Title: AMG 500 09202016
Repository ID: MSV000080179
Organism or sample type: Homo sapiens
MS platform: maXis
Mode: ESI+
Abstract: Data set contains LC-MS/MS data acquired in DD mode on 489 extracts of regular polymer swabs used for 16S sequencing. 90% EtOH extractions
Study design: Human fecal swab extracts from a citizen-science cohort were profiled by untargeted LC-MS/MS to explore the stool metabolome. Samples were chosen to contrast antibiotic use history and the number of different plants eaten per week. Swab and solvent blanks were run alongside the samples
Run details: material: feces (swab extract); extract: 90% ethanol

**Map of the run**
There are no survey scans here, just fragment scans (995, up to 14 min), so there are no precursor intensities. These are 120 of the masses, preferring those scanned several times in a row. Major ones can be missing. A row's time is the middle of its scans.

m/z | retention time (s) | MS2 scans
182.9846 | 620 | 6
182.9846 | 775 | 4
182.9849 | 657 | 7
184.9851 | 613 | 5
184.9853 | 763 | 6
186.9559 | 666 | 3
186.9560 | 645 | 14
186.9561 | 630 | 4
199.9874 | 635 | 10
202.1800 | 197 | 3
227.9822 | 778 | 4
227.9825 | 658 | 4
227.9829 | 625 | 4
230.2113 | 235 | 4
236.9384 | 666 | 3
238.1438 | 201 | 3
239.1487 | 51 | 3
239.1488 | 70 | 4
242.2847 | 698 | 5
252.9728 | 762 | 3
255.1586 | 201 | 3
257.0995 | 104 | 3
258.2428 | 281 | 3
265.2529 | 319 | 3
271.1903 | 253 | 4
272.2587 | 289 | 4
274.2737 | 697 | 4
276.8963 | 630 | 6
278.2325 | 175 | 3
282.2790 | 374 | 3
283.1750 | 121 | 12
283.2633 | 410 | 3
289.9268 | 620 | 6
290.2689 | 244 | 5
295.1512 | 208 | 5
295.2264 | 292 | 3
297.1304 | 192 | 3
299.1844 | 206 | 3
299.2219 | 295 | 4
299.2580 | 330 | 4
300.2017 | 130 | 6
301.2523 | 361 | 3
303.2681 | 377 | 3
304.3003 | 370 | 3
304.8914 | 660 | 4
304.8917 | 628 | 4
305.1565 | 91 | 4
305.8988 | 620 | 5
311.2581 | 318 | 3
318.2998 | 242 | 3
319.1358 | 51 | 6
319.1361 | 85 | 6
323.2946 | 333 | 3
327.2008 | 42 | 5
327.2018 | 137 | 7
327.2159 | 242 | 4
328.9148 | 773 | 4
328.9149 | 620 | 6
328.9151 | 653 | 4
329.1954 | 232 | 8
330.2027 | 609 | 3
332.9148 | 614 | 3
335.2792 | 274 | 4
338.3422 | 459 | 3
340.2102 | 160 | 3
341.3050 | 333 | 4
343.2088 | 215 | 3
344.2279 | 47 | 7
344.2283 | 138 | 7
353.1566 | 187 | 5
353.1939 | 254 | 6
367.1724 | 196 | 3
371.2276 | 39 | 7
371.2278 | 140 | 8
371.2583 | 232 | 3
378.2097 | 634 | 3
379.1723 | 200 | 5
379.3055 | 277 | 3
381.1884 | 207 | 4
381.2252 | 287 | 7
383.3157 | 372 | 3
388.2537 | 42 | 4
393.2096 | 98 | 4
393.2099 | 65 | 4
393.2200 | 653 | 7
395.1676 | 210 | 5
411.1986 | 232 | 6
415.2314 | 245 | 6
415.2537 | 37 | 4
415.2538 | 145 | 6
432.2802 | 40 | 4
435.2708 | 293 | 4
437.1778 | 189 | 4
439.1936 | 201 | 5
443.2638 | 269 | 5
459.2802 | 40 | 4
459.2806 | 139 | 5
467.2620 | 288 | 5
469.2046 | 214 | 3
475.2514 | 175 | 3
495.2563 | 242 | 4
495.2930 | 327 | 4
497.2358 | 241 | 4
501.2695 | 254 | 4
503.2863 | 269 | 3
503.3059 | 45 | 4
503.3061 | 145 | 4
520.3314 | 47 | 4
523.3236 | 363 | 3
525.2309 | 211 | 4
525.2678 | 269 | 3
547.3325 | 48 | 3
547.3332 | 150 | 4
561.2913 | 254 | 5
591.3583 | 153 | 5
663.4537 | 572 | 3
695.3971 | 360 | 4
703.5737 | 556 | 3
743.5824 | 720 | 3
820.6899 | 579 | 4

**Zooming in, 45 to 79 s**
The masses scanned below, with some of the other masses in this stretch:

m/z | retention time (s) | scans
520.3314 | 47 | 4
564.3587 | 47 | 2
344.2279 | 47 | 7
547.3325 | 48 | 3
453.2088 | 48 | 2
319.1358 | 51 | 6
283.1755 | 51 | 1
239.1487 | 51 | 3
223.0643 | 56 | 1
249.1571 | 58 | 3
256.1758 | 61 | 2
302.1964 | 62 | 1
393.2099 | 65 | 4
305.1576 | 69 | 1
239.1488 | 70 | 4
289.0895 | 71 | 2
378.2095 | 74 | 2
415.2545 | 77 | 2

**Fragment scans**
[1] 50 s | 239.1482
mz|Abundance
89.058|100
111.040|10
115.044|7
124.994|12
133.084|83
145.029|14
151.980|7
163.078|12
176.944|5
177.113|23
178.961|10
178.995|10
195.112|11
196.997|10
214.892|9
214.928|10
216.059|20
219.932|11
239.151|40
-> Tentatively pentaethylene glycol, OCCOCCOCCOCCOCCO (C10H22O6, [M+H]+).
Candidates for C10H22O6 [M+H]+, with the chance of each:
- pentaethylene glycol, OCCOCCOCCOCCOCCO, p=0.68
- not listed, p=0.32
Peak formulas, by exact mass:
- 133.084 C6H13O3+
- 89.058 C4H9O2+

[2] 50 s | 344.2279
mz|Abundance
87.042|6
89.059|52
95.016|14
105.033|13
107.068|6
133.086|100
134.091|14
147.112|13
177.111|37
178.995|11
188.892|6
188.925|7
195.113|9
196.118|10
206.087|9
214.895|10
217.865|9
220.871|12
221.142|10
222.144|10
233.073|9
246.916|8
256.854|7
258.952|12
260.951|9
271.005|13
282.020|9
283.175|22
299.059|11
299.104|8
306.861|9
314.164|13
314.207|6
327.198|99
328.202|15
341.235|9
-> Best ion formula, uncertain: C14H34NO8+.

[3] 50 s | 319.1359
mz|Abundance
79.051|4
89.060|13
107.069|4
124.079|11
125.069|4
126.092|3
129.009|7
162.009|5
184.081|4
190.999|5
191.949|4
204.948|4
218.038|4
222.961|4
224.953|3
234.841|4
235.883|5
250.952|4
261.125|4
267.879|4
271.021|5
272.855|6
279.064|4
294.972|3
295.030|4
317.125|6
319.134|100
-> Fragments with one fitting formula: 107.069 C4H11O3+, 89.060 C4H9O2+. No confident formula. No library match.

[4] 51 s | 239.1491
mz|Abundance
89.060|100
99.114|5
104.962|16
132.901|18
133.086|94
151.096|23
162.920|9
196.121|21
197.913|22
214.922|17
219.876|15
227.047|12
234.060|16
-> Tentatively pentaethylene glycol, OCCOCCOCCOCCOCCO (C10H22O6, [M+H]+).
Candidates for C10H22O6 [M+H]+, with the chance of each:
- pentaethylene glycol, OCCOCCOCCOCCOCCO, p=0.52
- not listed, p=0.48
Peak formulas, by exact mass:
- 151.096 C6H15O4+ (loss of C4H8O2)
- 133.086 C6H13O3+
- 89.060 C4H9O2+

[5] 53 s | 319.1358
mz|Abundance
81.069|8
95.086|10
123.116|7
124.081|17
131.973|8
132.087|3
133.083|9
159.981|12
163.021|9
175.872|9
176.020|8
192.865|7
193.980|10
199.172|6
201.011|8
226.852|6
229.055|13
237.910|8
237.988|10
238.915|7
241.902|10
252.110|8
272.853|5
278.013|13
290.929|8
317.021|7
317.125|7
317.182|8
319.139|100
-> Fragments with one fitting formula: 123.116 C9H15+, 95.086 C7H11+. No confident formula. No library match.

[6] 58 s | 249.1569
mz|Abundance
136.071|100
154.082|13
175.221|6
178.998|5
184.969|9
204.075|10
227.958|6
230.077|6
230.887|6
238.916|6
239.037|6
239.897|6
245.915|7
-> Best ion formula, uncertain: C12H22N2NaO2+. Another ion of the same compound would help confirm this. Much of the strong signal is not assigned to this ion.

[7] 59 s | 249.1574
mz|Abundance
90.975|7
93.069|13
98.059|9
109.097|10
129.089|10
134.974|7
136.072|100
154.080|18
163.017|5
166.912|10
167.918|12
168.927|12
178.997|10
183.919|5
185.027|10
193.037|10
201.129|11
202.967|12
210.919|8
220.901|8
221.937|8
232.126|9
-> Best ion formula, uncertain: C12H22N2NaO2+. This scan alone may not settle the call.
Peak formulas, by exact mass:
- 136.072 C6H11NNaO+
- 129.089 C7H13O2+
- 98.059 C5H8NO+
- 93.069 C7H9+

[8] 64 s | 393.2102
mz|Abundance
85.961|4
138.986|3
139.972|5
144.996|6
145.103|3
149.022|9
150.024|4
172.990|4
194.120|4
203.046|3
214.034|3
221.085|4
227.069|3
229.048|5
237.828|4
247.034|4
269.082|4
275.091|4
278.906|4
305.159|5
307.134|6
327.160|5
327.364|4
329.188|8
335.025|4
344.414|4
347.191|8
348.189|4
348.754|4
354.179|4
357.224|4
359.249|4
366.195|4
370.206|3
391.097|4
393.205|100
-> Best ion formula, uncertain: C16H34NaO9+. Another ion of the same compound would help confirm this.

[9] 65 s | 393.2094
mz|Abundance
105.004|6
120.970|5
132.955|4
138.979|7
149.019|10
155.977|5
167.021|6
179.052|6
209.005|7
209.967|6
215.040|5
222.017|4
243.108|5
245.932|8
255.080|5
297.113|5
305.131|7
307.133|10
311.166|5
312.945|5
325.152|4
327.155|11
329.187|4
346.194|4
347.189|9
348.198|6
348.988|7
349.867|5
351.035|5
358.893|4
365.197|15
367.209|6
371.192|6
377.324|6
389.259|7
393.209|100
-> Best ion formula, uncertain: C16H34NaO9+. Another ion of the same compound would help confirm this.

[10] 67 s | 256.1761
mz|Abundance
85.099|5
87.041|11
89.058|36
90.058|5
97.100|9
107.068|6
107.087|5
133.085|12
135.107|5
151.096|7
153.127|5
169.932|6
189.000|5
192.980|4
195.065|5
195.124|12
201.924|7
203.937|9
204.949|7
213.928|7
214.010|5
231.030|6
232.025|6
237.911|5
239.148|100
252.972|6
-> Best ion formula, uncertain: C10H26NO6+. Another ion of the same compound would help confirm this.
Peak formulas, by exact mass:
- 239.148 C10H23O6+ (loss of NH3)
- 151.096 C6H15O4+
- 133.085 C6H13O3+
- 97.100 C7H13+
- 89.058 C4H9O2+

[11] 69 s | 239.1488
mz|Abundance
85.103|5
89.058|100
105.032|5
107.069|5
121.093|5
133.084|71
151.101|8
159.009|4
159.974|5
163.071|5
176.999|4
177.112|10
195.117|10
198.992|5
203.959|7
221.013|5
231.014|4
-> Fragments with one fitting formula: 107.069 C4H11O3+, 89.058 C4H9O2+. Tentative formulas, best first: C10H23O6+ 0.43. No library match.

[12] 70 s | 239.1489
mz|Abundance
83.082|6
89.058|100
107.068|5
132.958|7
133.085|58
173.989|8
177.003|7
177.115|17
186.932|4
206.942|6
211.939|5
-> Tentatively pentaethylene glycol, OCCOCCOCCOCCOCCO or a related isomer (C10H22O6, [M+H]+). This scan alone may not settle the call.
Candidates for C10H22O6 [M+H]+, with the chance of each:
- pentaethylene glycol, OCCOCCOCCOCCOCCO, p=0.39
- not listed, p=0.61
Peak formulas, by exact mass:
- 133.085 C6H13O3+
- 89.058 C4H9O2+

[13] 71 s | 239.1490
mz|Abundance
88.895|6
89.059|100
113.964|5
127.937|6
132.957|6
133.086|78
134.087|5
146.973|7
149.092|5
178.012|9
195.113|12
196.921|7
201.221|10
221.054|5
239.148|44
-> Tentatively pentaethylene glycol, OCCOCCOCCOCCOCCO (C10H22O6, [M+H]+).
Candidates for C10H22O6 [M+H]+, with the chance of each:
- pentaethylene glycol, OCCOCCOCCOCCOCCO, p=0.52
- not listed, p=0.48
Peak formulas, by exact mass:
- 239.148 precursor
- 133.086 C6H13O3+
- 89.059 C4H9O2+

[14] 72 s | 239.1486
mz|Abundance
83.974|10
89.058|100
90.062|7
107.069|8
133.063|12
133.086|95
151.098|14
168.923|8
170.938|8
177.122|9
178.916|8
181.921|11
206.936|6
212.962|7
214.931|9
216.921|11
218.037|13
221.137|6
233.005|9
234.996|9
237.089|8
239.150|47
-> Tentatively pentaethylene glycol, OCCOCCOCCOCCOCCO (C10H22O6, [M+H]+).

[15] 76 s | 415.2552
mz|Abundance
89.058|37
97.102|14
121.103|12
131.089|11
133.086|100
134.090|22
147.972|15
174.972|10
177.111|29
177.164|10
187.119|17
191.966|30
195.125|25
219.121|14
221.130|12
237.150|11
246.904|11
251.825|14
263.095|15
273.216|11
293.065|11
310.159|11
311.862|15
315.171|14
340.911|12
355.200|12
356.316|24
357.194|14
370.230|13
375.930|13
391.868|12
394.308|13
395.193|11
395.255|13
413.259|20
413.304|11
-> [M+H]+ of C18H38O10, probably Nonaethylene glycol, OCCOCCOCCOCCOCCOCCOCCOCCOCCO. Much of the strong signal is not assigned to this ion.

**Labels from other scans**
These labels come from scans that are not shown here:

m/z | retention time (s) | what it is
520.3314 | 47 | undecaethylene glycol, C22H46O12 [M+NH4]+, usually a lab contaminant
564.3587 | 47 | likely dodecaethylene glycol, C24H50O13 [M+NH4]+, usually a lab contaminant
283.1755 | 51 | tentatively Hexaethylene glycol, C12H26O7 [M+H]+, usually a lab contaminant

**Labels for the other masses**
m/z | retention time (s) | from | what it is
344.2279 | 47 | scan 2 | tentatively C14H34NO8+
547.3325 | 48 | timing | probably [M+H]+ of the molecule that gives 564.3587 (likely dodecaethylene glycol), usually a lab contaminant
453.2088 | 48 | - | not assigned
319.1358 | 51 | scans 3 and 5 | not assigned
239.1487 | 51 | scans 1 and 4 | tentatively pentaethylene glycol, C10H22O6 [M+H]+, usually a lab contaminant
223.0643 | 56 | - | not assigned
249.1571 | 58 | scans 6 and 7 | tentatively C12H22N2NaO2+ (the spectrum may be mixed)
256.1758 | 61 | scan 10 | tentatively C10H26NO6+
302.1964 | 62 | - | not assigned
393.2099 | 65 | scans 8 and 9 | tentatively C16H34NaO9+
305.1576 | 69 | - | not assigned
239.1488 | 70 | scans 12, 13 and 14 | tentatively pentaethylene glycol or an isomer, C10H22O6 [M+H]+, usually a lab contaminant
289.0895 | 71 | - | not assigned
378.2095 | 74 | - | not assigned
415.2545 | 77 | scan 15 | likely Nonaethylene glycol, C18H38O10 [M+H]+ (the spectrum may be mixed), usually a lab contaminant

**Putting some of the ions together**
- At 47 s, 2 masses probably come from one molecule, likely dodecaethylene glycol (C24H50O13), usually a lab contaminant: 564.3587 [M+NH4]+ and 547.3325 [M+H]+.